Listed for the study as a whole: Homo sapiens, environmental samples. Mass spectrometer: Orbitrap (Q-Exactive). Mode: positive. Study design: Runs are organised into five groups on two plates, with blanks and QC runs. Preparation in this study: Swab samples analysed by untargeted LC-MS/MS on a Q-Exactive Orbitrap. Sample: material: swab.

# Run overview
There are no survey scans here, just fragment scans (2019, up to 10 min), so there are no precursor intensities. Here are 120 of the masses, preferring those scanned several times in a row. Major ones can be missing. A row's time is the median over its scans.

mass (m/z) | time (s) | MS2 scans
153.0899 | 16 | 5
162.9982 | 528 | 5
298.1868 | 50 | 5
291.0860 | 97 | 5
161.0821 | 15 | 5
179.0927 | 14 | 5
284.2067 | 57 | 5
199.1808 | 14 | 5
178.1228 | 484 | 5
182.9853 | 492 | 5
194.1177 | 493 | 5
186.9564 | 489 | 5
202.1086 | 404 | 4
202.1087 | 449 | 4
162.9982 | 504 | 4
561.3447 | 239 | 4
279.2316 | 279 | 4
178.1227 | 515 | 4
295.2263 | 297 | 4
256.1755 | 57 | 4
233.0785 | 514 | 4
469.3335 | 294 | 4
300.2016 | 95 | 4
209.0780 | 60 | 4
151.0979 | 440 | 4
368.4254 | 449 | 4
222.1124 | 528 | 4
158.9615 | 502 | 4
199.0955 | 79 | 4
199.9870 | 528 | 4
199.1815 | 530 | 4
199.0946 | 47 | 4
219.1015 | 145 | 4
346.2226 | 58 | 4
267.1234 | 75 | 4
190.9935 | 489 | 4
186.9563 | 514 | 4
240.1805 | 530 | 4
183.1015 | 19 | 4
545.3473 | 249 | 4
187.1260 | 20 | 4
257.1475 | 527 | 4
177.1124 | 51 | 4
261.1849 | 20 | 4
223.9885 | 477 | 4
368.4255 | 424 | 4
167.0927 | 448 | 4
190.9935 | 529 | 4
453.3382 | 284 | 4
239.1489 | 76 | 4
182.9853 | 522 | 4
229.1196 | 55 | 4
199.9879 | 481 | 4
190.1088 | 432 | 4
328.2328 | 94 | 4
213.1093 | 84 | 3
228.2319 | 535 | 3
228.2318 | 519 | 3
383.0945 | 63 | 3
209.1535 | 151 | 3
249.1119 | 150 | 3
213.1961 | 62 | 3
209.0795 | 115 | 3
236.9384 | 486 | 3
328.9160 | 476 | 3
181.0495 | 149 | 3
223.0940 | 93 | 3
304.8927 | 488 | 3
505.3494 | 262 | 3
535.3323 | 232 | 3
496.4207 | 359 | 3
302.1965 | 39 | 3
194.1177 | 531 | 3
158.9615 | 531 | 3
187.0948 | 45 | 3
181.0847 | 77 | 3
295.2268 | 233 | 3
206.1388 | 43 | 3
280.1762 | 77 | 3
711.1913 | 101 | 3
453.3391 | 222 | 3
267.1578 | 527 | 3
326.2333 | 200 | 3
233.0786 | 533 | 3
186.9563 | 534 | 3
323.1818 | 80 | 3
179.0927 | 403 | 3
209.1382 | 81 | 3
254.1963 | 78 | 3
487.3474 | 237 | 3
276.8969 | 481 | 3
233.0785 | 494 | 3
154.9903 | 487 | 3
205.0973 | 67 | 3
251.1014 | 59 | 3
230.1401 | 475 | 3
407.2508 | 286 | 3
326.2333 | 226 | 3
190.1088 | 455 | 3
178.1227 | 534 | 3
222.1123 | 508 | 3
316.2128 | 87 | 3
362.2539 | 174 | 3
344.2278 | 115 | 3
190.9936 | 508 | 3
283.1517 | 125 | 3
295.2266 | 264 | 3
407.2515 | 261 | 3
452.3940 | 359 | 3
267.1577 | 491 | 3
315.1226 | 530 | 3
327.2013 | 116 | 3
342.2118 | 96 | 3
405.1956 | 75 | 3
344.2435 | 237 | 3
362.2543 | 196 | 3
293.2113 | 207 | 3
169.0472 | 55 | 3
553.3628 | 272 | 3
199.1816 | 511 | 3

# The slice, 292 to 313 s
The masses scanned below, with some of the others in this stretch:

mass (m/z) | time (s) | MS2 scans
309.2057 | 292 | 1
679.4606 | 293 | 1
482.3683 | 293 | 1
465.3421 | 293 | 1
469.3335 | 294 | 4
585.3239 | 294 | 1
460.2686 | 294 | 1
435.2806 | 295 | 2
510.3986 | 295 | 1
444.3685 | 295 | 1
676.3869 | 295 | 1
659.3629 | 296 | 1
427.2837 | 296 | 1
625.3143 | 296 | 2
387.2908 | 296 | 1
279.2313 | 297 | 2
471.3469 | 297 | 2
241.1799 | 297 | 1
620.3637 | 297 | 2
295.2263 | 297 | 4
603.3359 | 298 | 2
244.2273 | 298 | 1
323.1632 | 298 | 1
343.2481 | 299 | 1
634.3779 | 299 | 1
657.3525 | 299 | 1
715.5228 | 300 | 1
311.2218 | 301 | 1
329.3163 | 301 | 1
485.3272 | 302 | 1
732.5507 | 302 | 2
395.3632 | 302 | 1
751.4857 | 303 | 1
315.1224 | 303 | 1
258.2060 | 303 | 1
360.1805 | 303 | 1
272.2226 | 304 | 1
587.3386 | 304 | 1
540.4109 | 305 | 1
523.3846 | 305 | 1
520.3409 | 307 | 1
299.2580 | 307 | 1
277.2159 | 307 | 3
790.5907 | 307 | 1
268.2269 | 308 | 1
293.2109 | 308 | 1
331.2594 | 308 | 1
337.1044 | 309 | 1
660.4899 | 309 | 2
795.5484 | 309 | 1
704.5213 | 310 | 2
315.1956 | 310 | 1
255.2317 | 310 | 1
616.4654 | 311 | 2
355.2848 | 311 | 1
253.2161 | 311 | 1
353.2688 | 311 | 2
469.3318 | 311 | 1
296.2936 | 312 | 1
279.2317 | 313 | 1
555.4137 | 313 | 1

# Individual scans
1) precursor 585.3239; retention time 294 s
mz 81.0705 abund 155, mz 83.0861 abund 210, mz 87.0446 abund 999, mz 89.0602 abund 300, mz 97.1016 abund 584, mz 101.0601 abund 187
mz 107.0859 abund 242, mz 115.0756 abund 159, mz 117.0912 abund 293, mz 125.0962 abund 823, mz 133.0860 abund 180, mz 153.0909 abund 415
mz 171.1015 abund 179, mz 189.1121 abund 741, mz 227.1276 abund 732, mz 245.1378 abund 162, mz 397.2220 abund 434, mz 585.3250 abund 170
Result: Tentative composition C30H49O11+.

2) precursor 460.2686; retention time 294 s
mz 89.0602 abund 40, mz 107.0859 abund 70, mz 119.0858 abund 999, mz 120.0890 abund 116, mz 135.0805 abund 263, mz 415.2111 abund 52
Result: Tentative composition C25H35N5NaO2+. A better scan would help confirm this.

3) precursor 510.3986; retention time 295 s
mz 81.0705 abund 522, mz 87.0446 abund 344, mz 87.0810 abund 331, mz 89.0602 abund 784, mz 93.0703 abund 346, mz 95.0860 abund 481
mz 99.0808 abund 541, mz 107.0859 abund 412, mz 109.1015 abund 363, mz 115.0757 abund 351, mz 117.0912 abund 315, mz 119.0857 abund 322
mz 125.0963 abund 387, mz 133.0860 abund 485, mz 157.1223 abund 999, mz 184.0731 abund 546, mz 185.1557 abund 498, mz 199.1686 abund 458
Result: Low-mass fragments fit 107.0859 C8H11+, 99.0808 C6H11O+, 95.0860 C7H11+, 89.0602 C4H9O2+, 81.0705 C6H9+. Often a marker: 89.0602 (polyethylene glycol unit); isomers are possible. No formula scored well. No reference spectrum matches.

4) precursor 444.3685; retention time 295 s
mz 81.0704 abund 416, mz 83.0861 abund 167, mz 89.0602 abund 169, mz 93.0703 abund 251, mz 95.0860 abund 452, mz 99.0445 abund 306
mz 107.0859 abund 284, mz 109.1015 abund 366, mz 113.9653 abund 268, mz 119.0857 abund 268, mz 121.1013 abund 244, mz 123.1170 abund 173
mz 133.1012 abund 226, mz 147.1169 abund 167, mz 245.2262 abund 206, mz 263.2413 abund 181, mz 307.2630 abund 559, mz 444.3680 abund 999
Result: Low-mass fragments fit 109.1015 C8H13+, 107.0859 C8H11+, 99.0445 C5H7O2+, 95.0860 C7H11+, 81.0704 C6H9+. Tentative formulas, best first: C25H50NO5+, score 0.47. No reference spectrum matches.

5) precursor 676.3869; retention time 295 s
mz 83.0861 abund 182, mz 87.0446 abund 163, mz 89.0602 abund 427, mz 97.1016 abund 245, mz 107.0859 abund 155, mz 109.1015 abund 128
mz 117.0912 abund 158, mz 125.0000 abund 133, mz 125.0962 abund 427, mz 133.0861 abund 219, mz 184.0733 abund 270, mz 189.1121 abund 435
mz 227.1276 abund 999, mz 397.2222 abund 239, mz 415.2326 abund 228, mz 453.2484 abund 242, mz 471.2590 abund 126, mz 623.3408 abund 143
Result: Low-mass fragments fit 125.0962 C8H13O+, 97.1016 C7H13+, 89.0602 C4H9O2+, 87.0446 C4H7O2+, 83.0861 C6H11+. Often a marker: 89.0602 (polyethylene glycol unit); isomers are possible. No formula scored well. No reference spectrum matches.

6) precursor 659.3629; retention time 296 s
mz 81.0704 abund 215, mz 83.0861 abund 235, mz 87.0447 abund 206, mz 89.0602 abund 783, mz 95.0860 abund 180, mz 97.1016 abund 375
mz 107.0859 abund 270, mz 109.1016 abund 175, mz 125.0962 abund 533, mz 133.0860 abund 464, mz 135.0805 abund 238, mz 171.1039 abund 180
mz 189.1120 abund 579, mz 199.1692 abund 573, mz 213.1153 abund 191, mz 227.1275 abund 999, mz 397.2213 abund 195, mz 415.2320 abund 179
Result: Tentative composition C31H56NaO13+. This spectrum alone may not be enough to confirm it.

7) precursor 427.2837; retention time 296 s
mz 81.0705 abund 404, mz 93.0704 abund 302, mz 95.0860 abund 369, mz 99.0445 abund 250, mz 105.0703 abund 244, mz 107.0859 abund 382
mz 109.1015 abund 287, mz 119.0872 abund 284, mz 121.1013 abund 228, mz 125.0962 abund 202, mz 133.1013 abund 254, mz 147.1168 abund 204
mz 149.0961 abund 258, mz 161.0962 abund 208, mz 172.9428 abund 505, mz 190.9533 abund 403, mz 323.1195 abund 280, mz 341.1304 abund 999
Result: Assigned ions: 107.0859 C8H11+, 81.0705 C6H9+. Ion C27H39O4+, likely [M+H]+ of C27H38O4; structure open.

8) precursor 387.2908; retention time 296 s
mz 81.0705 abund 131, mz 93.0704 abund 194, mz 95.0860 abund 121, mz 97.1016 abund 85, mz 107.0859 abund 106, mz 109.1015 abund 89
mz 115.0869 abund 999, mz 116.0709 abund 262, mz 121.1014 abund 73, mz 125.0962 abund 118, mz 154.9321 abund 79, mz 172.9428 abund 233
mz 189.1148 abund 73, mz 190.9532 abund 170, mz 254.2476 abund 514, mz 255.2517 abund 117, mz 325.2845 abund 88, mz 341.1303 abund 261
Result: Low-mass fragments fit 116.0709 C5H10NO2+, 115.0869 C5H11N2O+, 95.0860 C7H11+, 93.0704 C7H9+, 81.0705 C6H9+. No formula scored well. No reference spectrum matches.

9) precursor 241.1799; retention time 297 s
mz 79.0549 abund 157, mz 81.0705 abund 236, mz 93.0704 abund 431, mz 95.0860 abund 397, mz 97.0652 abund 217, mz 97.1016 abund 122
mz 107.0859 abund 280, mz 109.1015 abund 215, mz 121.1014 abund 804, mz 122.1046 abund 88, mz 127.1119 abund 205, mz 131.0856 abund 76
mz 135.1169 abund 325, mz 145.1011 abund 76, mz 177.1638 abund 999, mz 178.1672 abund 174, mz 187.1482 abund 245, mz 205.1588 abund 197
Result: Assigned product ions: 177.1638 C13H21+, 135.1169 C10H15+, 121.1014 C9H13+, 107.0859 C8H11+, 95.0860 C7H11+, 93.0704 C7H9+. Composition C14H25O3+; not identified further.

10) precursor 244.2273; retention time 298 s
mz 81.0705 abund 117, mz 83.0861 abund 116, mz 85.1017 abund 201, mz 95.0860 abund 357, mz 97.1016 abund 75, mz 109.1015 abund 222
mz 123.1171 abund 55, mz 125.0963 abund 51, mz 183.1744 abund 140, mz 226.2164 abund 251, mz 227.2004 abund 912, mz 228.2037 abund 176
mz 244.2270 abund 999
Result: Mass differences fit NH3 to 227.2004, H2O to 226.2164. Fragments: 227.2004 C14H27O2+, 226.2164 C14H28NO+, 109.1015 C8H13+, 95.0860 C7H11+. [M+H]+ of C14H29NO2; a weak lead is N-lauroylethanolamine, CCCCCCCCCCCC(=O)NCCO or something close to it.

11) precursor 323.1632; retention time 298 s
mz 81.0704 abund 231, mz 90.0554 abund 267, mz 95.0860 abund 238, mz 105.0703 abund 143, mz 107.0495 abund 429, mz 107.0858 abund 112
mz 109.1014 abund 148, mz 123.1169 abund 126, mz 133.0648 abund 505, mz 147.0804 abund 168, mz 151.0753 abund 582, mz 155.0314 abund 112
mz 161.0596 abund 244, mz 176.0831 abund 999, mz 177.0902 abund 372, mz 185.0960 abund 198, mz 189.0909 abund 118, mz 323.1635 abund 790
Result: Low-mass fragments fit 109.1014 C8H13+, 107.0495 C7H7O+, 95.0860 C7H11+, 90.0554 C3H8NO2+, 81.0704 C6H9+. No formula scored well. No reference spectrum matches.

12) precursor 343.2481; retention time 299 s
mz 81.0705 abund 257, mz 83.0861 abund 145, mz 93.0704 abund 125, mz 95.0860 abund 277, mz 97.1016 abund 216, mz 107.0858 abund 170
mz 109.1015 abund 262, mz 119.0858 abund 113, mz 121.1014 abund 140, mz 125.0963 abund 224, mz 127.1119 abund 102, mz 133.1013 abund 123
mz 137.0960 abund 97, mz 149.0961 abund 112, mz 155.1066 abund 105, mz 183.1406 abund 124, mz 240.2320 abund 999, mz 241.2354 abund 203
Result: Composition C19H35O5+; not identified further. A better scan would help confirm this.

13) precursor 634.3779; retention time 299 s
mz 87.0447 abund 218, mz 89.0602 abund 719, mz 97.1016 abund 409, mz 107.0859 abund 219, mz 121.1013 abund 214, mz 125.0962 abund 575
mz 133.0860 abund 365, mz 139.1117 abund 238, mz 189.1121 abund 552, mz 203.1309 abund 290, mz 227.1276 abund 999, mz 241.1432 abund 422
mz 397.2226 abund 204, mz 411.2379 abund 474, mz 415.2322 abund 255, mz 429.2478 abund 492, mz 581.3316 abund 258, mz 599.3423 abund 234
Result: Mass differences fit H2O + NH3 to 599.3423. Fragments: 227.1276 C12H19O4+, 89.0602 C4H9O2+. Tentative composition C31H56NO12+.

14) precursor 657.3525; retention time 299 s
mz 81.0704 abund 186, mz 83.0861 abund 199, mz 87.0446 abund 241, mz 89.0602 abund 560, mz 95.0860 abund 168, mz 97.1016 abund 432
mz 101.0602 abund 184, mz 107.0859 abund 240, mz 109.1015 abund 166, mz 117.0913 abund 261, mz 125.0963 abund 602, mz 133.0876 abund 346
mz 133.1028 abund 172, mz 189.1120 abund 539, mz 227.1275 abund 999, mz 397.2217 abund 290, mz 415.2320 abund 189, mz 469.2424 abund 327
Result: Low-mass fragments fit 125.0963 C8H13O+, 117.0913 C6H13O2+, 97.1016 C7H13+, 89.0602 C4H9O2+, 87.0446 C4H7O2+. Often a marker: 89.0602 (polyethylene glycol unit); isomers are possible. No formula scored well. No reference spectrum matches.

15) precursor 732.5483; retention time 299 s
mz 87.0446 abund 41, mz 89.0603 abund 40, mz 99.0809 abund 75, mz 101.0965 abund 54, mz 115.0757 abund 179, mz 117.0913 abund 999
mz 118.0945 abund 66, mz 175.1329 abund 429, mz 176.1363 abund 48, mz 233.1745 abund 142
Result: Fragment formulas: 175.1329 C9H19O3+, 117.0913 C6H13O2+. [M+NH4]+ of C36H74O13; best candidate, uncertain: PPG (12), CC(O)COC(C)COC(C)COC(C)COC(C)COC(C)COC(C)COC(C)COC(C)COC(C)COC(C)COC(C)CO.
Possible structures for C36H74O13 [M+NH4]+ (probability): PPG (12), CC(O)COC(C)COC(C)COC(C)COC(C)COC(C)COC(C)COC(C)COC(C)COC(C)COC(C)COC(C)CO: 0.70; OCCCOCCCOCCCOCCCOCCCOCCCOCCCOCCCOCCCOCCCOCCCOCCCO: 0.05; not listed: 0.25

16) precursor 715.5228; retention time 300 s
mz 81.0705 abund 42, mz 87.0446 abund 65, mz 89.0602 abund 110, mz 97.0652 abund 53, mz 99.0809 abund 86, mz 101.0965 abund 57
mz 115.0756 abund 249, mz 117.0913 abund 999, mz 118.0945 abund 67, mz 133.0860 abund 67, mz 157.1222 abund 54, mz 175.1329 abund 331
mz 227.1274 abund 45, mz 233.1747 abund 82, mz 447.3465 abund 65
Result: Elutes with scan 15, and together they fit one molecule, C36H74O13, as [M+NH4]+ there and [M+H]+ here. [M+H]+ of C36H74O13; best candidate, uncertain: PPG (12), CC(O)COC(C)COC(C)COC(C)COC(C)COC(C)COC(C)COC(C)COC(C)COC(C)COC(C)COC(C)CO. A better scan would help confirm this.
Possible structures for C36H74O13 [M+H]+ (probability): PPG (12), CC(O)COC(C)COC(C)COC(C)COC(C)COC(C)COC(C)COC(C)COC(C)COC(C)COC(C)COC(C)CO: 0.51; not listed: 0.49

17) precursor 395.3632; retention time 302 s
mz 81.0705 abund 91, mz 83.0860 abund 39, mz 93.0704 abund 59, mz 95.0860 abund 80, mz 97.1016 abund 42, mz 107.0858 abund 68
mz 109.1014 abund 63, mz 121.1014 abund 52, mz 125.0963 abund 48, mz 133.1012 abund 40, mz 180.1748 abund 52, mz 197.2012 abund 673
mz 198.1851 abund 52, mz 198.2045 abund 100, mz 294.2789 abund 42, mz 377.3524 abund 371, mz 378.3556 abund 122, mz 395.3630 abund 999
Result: Peaks explained: 377.3524 C24H45N2O+, 197.2012 C12H25N2+. Tentative composition C24H47N2O2+.

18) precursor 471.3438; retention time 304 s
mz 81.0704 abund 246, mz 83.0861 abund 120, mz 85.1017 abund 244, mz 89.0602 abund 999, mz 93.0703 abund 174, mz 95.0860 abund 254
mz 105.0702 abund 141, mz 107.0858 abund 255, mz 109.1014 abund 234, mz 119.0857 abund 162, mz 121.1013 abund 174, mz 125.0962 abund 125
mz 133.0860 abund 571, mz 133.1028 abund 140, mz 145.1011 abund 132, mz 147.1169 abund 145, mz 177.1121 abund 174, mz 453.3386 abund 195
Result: Assigned ions: 453.3386 C30H45O3+, 109.1014 C8H13+, 107.0858 C8H11+, 95.0860 C7H11+, 85.1017 C6H13+, 81.0704 C6H9+. Tentative composition C30H47O4+.

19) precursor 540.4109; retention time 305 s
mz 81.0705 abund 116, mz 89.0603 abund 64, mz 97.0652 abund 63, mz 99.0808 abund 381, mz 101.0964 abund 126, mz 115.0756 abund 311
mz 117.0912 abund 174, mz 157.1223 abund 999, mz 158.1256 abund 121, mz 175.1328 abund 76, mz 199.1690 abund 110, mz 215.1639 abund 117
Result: Fragments: 215.1639 C12H23O3+, 157.1223 C9H17O2+, 117.0912 C6H13O2+, 115.0756 C6H11O2+, 101.0964 C6H13O+, 99.0808 C6H11O+. Ion C27H58NO9+, likely [M+NH4]+ of C27H54O9; structure open.
Possible structures for C27H54O9 [M+NH4]+ (probability): C=CCOCC(C)OCC(C)OCC(C)OCC(C)OCC(C)OCC(C)OCC(C)OCC(C)O (in silico): 0.20; not listed: 0.80

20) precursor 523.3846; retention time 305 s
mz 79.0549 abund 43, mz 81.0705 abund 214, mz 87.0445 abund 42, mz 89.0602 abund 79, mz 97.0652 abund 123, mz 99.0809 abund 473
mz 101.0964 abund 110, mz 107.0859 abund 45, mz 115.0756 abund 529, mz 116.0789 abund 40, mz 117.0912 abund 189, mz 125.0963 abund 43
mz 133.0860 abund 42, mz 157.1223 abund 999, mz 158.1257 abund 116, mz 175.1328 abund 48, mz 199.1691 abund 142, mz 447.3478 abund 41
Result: Elutes with scan 19, and together they fit one molecule, C27H54O9, as [M+NH4]+ there and [M+H]+ here. The ion is then C27H55O9+.

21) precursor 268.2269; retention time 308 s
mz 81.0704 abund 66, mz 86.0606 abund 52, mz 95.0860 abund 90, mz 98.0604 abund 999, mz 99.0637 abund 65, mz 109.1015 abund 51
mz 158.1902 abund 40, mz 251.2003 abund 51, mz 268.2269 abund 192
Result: Assigned product ions: 98.0604 C5H8NO+, 95.0860 C7H11+, 86.0606 C4H8NO+, 81.0704 C6H9+. Composition C16H30NO2+; not identified further.

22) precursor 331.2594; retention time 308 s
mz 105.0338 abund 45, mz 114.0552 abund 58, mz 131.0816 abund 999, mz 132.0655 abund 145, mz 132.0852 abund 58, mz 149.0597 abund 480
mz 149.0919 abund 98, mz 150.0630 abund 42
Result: Low-mass fragments fit 149.0919 C5H13N2O3+, 132.0655 C5H10NO3+, 131.0816 C5H11N2O2+, 114.0552 C5H8NO2+. No formula scored well. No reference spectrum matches.

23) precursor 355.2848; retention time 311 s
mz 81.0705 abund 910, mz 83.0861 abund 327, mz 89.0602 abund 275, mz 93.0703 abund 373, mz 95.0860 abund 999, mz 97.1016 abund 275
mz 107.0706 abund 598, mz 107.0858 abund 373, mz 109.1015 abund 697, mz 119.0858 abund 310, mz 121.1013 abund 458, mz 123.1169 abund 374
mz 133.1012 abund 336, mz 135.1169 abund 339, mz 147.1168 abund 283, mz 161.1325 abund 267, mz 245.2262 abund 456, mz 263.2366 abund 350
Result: Assigned ions: 109.1015 C8H13+, 95.0860 C7H11+, 81.0705 C6H9+. C21H38O4, [M+H]+: MG 18:2 or an isomer (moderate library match). The chain is known only by its carbons and double bonds.

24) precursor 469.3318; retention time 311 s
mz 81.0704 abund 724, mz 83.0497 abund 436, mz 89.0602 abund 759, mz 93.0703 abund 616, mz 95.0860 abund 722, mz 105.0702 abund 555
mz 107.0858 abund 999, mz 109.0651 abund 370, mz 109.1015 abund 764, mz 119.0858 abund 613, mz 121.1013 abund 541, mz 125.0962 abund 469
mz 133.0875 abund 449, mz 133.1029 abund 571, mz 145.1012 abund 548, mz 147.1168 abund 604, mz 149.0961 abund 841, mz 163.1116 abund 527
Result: Peaks explained: 149.0961 C10H13O+, 109.1015 C8H13+, 107.0858 C8H11+. Tentative composition C30H45O4+.

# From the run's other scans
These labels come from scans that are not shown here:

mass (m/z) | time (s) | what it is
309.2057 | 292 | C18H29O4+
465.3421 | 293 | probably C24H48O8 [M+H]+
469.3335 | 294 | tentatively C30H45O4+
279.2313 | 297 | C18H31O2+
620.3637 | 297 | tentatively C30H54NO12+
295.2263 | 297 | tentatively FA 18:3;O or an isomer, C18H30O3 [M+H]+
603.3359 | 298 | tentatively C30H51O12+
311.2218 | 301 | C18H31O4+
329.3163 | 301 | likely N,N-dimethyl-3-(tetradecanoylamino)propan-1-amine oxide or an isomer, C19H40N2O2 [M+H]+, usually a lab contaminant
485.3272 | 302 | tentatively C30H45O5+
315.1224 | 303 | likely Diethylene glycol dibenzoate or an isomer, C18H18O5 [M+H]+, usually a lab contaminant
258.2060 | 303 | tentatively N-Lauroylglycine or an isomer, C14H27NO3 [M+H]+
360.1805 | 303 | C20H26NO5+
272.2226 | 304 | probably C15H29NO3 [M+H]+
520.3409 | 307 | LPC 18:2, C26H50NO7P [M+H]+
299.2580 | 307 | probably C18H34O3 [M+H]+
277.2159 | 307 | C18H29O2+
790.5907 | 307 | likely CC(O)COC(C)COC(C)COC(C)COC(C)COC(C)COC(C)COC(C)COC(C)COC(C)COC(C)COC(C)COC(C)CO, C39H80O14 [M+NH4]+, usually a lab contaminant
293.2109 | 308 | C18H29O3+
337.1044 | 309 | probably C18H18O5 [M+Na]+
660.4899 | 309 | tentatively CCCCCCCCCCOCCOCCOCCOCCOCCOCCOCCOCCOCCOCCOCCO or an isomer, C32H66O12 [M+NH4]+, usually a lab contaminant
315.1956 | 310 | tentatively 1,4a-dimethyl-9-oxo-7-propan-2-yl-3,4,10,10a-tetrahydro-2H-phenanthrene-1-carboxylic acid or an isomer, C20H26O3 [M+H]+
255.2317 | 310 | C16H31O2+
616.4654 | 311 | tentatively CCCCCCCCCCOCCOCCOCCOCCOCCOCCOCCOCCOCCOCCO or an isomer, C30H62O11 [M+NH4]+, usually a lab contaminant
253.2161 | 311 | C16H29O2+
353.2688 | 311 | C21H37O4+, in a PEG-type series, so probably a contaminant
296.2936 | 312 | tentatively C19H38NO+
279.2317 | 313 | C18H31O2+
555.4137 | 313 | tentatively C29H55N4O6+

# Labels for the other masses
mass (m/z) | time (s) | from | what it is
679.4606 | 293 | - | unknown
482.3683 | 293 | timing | probably [M+NH4]+ of the molecule that gives 465.3421 (C24H48O8)
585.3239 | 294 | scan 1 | tentatively C30H49O11+
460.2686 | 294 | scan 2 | tentatively C25H35N5NaO2+
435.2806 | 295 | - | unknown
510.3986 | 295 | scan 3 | unknown
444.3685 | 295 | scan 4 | unknown
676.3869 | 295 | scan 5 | unknown
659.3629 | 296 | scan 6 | tentatively C31H56NaO13+
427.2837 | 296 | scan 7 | probably C27H38O4 [M+H]+
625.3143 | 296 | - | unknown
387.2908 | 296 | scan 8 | unknown
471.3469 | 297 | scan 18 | tentatively C30H47O4+
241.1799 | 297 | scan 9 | C14H25O3+
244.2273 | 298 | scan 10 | tentatively N-lauroylethanolamine or an isomer, C14H29NO2 [M+H]+
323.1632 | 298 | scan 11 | unknown
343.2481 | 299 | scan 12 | probably C19H35O5+
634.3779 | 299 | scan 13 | tentatively C31H56NO12+
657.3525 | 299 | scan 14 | unknown
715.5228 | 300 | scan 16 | tentatively PPG (12), C36H74O13 [M+H]+, usually a lab contaminant
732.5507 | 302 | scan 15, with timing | probably [M+NH4]+ of the molecule that gives 715.5228 (tentatively PPG (12)), usually a lab contaminant
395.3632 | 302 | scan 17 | tentatively C24H47N2O2+
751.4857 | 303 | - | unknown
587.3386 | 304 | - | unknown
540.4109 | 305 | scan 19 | probably C27H54O9 [M+NH4]+
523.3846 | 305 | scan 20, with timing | probably [M+H]+ of the molecule that gives 540.4109 (C27H54O9)
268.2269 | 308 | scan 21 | C16H30NO2+
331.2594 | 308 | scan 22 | unknown
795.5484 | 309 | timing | probably [M+Na]+ of the molecule that gives 790.5907 (C39H80O14), usually a lab contaminant
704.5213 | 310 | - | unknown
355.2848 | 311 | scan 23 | tentatively MG 18:2 or an isomer, C21H38O4 [M+H]+
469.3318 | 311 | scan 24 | tentatively C30H45O4+

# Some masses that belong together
- At 293 s, 2 masses probably come from one molecule, C24H48O8: 465.3421 [M+H]+ and 482.3683 [M+NH4]+.
- At 300 s, 2 masses probably come from one molecule, tentatively PPG (12) (C36H74O13), usually a lab contaminant: 715.5228 [M+H]+ and 732.5507 [M+NH4]+.
- At 305 s, 2 masses probably come from one molecule, C27H54O9: 540.4109 [M+NH4]+ and 523.3846 [M+H]+.
- At 307 s, 2 masses probably come from one molecule, likely CC(O)COC(C)COC(C)COC(C)COC(C)COC(C)COC(C)COC(C)COC(C)COC(C)COC(C)COC(C)COC(C)CO (C39H80O14), usually a lab contaminant: 790.5907 [M+NH4]+ and 795.5484 [M+Na]+.